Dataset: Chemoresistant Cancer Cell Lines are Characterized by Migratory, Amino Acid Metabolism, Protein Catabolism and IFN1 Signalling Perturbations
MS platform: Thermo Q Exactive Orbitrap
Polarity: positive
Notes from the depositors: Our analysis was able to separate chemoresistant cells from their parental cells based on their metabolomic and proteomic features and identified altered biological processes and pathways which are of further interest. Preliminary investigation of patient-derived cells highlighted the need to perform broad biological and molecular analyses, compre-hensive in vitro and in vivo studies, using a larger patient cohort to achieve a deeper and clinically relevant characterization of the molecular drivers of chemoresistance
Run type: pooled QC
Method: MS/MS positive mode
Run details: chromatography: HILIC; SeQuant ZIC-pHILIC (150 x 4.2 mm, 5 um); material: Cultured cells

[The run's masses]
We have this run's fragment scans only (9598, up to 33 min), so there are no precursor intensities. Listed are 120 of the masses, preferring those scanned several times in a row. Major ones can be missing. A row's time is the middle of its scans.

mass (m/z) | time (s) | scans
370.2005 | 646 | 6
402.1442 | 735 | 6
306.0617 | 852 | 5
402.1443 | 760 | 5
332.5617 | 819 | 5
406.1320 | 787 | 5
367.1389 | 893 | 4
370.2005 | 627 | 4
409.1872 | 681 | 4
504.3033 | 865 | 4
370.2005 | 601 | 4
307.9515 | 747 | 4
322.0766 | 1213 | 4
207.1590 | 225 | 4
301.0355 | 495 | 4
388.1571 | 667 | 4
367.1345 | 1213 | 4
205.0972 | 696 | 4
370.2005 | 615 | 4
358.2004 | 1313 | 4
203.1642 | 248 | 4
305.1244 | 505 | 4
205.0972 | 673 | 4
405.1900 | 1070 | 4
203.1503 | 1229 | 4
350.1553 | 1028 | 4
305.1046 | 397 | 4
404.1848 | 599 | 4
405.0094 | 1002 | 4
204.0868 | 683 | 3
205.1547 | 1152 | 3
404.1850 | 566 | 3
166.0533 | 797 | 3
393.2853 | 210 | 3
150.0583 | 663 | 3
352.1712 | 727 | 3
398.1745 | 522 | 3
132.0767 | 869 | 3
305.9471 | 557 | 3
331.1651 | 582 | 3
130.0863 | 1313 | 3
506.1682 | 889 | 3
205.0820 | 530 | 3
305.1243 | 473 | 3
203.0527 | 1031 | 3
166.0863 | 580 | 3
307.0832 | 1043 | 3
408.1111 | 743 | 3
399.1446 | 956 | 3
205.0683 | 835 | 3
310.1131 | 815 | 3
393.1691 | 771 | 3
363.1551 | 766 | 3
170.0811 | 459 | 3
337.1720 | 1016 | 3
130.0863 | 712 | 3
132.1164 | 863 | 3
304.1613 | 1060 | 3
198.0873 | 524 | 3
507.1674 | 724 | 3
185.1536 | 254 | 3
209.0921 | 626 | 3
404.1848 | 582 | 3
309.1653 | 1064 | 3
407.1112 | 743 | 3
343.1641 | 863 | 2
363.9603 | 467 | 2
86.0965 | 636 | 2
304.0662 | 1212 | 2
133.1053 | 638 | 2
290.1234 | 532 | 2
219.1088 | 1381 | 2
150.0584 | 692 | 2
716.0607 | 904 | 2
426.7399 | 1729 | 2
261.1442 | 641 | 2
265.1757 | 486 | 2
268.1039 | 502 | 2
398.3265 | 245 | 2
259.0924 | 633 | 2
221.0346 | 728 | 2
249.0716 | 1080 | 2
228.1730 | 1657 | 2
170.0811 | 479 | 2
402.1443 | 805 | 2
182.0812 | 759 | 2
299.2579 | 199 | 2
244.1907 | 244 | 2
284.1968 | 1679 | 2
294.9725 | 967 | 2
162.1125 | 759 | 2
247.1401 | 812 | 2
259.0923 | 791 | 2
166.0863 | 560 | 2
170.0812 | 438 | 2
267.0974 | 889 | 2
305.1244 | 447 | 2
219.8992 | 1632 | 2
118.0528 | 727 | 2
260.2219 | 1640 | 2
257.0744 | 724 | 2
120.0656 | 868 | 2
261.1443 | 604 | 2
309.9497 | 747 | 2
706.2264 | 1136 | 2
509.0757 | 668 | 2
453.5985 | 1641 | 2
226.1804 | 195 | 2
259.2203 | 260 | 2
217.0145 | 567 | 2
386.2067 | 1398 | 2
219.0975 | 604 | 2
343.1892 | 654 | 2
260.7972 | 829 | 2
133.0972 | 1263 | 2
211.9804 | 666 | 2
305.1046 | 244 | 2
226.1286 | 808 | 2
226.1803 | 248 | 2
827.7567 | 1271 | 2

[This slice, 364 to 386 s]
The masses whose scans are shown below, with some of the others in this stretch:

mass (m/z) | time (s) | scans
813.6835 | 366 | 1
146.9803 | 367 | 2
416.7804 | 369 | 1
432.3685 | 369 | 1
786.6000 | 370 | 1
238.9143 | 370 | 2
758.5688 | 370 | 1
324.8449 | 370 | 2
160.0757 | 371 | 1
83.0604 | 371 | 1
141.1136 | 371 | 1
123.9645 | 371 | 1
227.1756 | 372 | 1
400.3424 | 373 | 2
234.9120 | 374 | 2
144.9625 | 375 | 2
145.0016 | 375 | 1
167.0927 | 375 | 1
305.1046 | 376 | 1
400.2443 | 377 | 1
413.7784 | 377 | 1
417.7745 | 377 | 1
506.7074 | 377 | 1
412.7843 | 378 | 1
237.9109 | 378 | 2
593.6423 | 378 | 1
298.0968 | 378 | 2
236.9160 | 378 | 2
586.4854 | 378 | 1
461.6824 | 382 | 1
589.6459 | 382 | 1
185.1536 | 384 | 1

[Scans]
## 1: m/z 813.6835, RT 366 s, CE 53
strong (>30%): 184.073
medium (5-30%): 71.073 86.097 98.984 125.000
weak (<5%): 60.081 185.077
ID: SM 42:2;O2, C47H93N2O6P, [M+H]+; sphingomyelin by its class-specific fragments.
Peak formulas, by exact mass: 60.081: C3H10N+; 86.097: C5H12N+; 98.984: H4O4P+; 125.000: C2H6O4P+; 184.073: C5H15NO4P+

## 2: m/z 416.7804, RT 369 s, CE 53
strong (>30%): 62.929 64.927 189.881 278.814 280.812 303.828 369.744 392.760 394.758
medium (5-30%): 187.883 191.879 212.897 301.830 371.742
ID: Likely inorganic or metal-containing ion.

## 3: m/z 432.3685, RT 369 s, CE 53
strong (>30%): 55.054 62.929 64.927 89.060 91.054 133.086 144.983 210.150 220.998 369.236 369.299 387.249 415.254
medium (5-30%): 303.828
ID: Ion formula probably C24H50NO5+. Some main peaks are unassigned, so the spectrum may be mixed.

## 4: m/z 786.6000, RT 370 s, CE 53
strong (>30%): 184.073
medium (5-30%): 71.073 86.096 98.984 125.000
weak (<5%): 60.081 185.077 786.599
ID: Fragments are those of a phosphatidylcholine. Mass fits PC 36:2, C44H84NO8P, as [M+H]+.
Peak formulas, by exact mass: 60.081: C3H10N+; 86.096: C5H12N+; 98.984: H4O4P+; 125.000: C2H6O4P+; 184.073: C5H15NO4P+; 786.599: C44H85NO8P+ (precursor)

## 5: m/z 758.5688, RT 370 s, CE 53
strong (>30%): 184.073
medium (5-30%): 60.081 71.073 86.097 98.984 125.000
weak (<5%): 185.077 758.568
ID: Fragments are those of a phosphatidylcholine. Mass fits PC 34:2, C42H80NO8P, as [M+H]+. Sum composition; the individual chains are not resolved.
Peak formulas, by exact mass: 60.081: C3H10N+; 86.097: C5H12N+; 98.984: H4O4P+; 125.000: C2H6O4P+; 184.073: C5H15NO4P+; 758.568: C42H81NO8P+ (precursor)

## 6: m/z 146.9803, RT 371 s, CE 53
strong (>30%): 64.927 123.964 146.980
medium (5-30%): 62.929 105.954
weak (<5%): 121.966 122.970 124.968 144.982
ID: Likely inorganic or metal-containing ion.

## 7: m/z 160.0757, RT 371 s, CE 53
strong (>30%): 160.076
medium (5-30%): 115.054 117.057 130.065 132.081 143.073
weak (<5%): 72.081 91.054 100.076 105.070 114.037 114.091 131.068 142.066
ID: Tentatively quinolin-4-ylmethanol, OCc1ccnc2ccccc12 (C10H9NO, [M+H]+). Class: Quinolines and derivatives.
Ranked candidates for C10H9NO [M+H]+: 59% quinolin-4-ylmethanol, OCc1ccnc2ccccc12; 41% not listed
Peak formulas, by exact mass: 115.054: C9H7+ (CH3NO lost); 117.057: C8H7N+•; 130.065: C9H8N+ (CH2O lost); 132.081: C9H10N+ (CO lost); 142.066: C10H8N+ (H2O lost); 143.073: C10H9N+•; 160.076: C10H10NO+ (precursor)

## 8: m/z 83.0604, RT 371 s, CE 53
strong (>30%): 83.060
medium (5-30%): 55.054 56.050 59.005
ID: Ion C4H7N2+, likely [M+H]+ of C4H6N2; structure open.

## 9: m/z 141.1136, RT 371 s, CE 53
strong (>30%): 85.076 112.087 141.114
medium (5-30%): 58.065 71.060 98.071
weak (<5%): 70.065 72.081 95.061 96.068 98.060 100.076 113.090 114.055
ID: Likely Methenamine, C1N2CN3CN1CN(C2)C3 or a close isomer (C6H12N4, [M+H]+). Class: Diazinanes.
Ranked candidates for C6H12N4 [M+H]+: 43% Methenamine, C1N2CN3CN1CN(C2)C3; 57% not listed
Peak formulas, by exact mass: 58.065: C3H8N+ (C3H5N3 lost); 70.065: C4H8N+ (C2H5N3 lost); 71.060: C3H7N2+ (C3H6N2 lost); 72.081: C4H10N+ (C2H3N3 lost); 85.076: C4H9N2+ (C2H4N2 lost); 95.061: C5H7N2+ (CH6N2 lost); 98.071: C4H8N3+ (C2H5N lost); 112.087: C5H10N3+ (CH3N lost); 141.114: C6H13N4+ (precursor)

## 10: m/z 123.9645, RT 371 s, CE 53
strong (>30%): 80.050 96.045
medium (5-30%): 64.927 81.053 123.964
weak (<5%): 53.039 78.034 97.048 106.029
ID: No formula scored well. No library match.

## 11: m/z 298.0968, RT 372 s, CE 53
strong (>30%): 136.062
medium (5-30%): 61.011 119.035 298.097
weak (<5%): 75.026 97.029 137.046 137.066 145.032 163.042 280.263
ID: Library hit: 5'-methylthioadenosine; C11H15N5O3S; [M+H]+; CSCC1OC(n2cnc3c(N)ncnc32)C(O)C1O. A positional isomer or stereoisomer could give the same spectrum. Belongs to 5-deoxyribonucleosides.
Peak formulas, by exact mass: 61.011: C2H5S+; 75.026: C3H7S+; 97.029: C5H5O2+; 119.035: C5H3N4+; 136.062: C5H6N5+ protonated adenine; 137.046: C5H5N4O+; 298.097: C11H16N5O3S+ (precursor)

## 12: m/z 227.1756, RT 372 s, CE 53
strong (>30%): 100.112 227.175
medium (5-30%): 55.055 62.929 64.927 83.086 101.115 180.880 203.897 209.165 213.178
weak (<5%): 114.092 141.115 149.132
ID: Composition C12H23N2O2+; not identified further.
Peak formulas, by exact mass: 55.055: C4H7+; 83.086: C6H11+; 100.112: C6H14N+; 114.092: C6H12NO+; 209.165: C12H21N2O+ (H2O lost); 227.175: C12H23N2O2+ (precursor)

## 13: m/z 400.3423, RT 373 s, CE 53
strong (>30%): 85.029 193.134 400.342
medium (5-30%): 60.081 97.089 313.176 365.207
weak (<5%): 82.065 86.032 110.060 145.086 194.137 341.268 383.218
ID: CAR 16:0, C23H45NO4, [M+H]+; acylcarnitine by its class-specific fragments.
Peak formulas, by exact mass: 60.081: C3H10N+; 82.065: C5H8N+; 85.029: C4H5O2+; 341.268: C20H37O4+ (C3H9N lost); 400.342: C23H46NO4+ (precursor)

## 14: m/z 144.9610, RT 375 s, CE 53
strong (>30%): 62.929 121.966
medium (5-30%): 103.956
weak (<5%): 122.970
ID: Likely inorganic or metal-containing ion. The spectrum may be mixed.

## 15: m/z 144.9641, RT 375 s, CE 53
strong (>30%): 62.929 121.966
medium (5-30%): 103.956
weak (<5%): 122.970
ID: Likely inorganic or metal-containing ion. The spectrum may be mixed.

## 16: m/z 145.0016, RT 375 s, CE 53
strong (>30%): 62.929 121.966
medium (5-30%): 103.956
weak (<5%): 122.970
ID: Likely inorganic or metal-containing ion. The spectrum may be mixed.

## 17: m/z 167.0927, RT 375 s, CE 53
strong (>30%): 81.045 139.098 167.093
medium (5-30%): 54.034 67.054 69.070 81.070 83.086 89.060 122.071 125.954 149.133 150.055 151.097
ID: Ion C7H11N4O+, likely [M+H]+ of C7H10N4O; structure open.
Ranked candidates for C7H10N4O [M+H]+: 32% 4-amino-5-formamidomethyl-2-methylpyrimidine, Cc1ncc(CNC=O)c(N)n1; 68% not listed
Peak formulas, by exact mass: 54.034: C3H4N+; 67.054: C5H7+; 69.070: C5H9+ (C2H2N4O lost); 81.045: C4H5N2+ (C3H6N2O lost); 122.071: C6H8N3+ (CH3NO lost); 139.098: C6H11N4+ (CO lost); 167.093: C7H11N4O+ (precursor)

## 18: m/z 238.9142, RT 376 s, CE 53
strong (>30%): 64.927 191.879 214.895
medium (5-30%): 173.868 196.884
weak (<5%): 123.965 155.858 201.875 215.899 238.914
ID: Likely inorganic or metal-containing ion.

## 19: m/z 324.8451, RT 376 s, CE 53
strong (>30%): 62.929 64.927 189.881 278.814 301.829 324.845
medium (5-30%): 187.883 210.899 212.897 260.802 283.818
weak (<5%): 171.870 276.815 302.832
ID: Likely inorganic or metal-containing ion.

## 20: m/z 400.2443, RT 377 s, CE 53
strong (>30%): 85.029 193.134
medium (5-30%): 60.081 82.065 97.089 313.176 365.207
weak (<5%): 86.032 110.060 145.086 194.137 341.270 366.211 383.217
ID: Ion formula probably C19H34N3O6+. The spectrum may be mixed.
Peak formulas, by exact mass: 60.081: C3H10N+; 82.065: C5H8N+; 85.029: C4H5O2+; 145.086: C7H13O3+; 193.134: C11H17N2O+; 313.176: C15H25N2O5+ (C4H9NO lost); 365.207: C19H29N2O5+ (H2O + NH3 lost)

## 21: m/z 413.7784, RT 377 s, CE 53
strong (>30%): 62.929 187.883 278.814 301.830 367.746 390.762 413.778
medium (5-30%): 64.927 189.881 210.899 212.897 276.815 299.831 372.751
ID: Likely inorganic or metal-containing ion.

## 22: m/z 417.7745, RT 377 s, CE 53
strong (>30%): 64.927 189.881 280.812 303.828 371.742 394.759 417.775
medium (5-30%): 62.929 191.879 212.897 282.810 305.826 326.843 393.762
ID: Likely inorganic or metal-containing ion.

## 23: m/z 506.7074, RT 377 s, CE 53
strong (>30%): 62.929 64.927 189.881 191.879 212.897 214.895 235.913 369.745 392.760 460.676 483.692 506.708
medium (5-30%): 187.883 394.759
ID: Likely inorganic or metal-containing ion.

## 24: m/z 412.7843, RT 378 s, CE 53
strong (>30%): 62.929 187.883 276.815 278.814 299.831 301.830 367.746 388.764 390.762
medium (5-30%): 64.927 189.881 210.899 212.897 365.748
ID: Likely inorganic or metal-containing ion.

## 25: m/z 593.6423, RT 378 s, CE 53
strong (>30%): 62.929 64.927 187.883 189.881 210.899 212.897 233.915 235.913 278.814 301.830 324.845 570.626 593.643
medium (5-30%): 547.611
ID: Likely inorganic or metal-containing ion.

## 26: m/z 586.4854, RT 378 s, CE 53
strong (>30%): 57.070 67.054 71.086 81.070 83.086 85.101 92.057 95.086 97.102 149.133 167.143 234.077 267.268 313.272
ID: By mass alone: 167.143 C11H19O+, 149.133 C11H17+, 97.102 C7H13+, 95.086 C7H11+, 85.101 C6H13+, 83.086 C6H11+, 81.070 C6H9+, 71.086 C5H11+, 67.054 C5H7+, 57.070 C4H9+. No formula scored well. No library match.

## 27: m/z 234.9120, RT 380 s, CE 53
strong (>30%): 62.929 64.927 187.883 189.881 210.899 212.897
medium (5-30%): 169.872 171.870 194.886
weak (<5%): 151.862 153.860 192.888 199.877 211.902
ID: Likely inorganic or metal-containing ion. The spectrum may be mixed.

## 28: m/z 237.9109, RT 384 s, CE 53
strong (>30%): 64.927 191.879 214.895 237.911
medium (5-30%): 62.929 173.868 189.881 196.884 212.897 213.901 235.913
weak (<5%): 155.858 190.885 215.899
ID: Likely inorganic or metal-containing ion.

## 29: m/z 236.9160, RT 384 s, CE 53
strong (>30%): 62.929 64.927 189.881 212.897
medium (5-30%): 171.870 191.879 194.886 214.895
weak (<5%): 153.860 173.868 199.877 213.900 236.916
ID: Likely inorganic or metal-containing ion.

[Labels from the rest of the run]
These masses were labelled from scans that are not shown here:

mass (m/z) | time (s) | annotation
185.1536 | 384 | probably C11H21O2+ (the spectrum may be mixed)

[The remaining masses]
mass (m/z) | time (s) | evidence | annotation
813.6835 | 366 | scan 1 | SM 42:2;O2, C47H93N2O6P [M+H]+
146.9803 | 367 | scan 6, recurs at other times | probably an inorganic or metal-containing ion (perhaps background, or a peak's tail)
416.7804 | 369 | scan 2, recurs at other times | probably an inorganic or metal-containing ion (perhaps background, or a peak's tail)
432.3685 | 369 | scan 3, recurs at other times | tentatively C24H50NO5+ (the spectrum may be mixed) (perhaps background, or a peak's tail)
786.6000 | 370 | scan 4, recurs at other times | PC 36:2, C44H84NO8P [M+H]+ (perhaps background, or a peak's tail)
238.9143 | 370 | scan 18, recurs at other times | probably an inorganic or metal-containing ion (perhaps background, or a peak's tail)
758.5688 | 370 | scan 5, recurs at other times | PC 34:2, C42H80NO8P [M+H]+ (perhaps background, or a peak's tail)
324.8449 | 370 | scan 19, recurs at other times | probably an inorganic or metal-containing ion (perhaps background, or a peak's tail)
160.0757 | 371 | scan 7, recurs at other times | tentatively quinolin-4-ylmethanol, C10H9NO [M+H]+ (perhaps background, or a peak's tail)
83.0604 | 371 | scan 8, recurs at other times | probably C4H6N2 [M+H]+ (perhaps background, or a peak's tail)
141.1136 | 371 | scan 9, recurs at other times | likely Methenamine or an isomer, C6H12N4 [M+H]+, usually a lab contaminant (perhaps background, or a peak's tail)
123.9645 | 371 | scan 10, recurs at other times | not assigned (perhaps background, or a peak's tail)
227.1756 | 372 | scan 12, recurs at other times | C12H23N2O2+ (perhaps background, or a peak's tail)
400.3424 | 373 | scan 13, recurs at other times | CAR 16:0, C23H45NO4 [M+H]+ (perhaps background, or a peak's tail)
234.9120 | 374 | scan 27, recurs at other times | probably an inorganic or metal-containing ion (perhaps background, or a peak's tail)
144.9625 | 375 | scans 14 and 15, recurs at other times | probably an inorganic or metal-containing ion (perhaps background, or a peak's tail)
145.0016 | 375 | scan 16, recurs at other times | probably an inorganic or metal-containing ion (perhaps background, or a peak's tail)
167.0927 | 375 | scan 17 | probably C7H10N4O [M+H]+
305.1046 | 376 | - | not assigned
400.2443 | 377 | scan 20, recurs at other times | tentatively C19H34N3O6+ (the spectrum may be mixed) (perhaps background, or a peak's tail)
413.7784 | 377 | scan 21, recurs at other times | probably an inorganic or metal-containing ion (perhaps background, or a peak's tail)
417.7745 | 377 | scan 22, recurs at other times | probably an inorganic or metal-containing ion (perhaps background, or a peak's tail)
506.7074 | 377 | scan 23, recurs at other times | probably an inorganic or metal-containing ion (perhaps background, or a peak's tail)
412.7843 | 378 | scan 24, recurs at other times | probably an inorganic or metal-containing ion (perhaps background, or a peak's tail)
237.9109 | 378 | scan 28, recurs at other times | probably an inorganic or metal-containing ion (perhaps background, or a peak's tail)
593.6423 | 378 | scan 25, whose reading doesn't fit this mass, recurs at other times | not assigned (perhaps background, or a peak's tail)
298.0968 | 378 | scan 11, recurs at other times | putatively 5'-methylthioadenosine, C11H15N5O3S [M+H]+ (perhaps background, or a peak's tail)
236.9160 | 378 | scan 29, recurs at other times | probably an inorganic or metal-containing ion (perhaps background, or a peak's tail)
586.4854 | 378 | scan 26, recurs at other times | not assigned (perhaps background, or a peak's tail)
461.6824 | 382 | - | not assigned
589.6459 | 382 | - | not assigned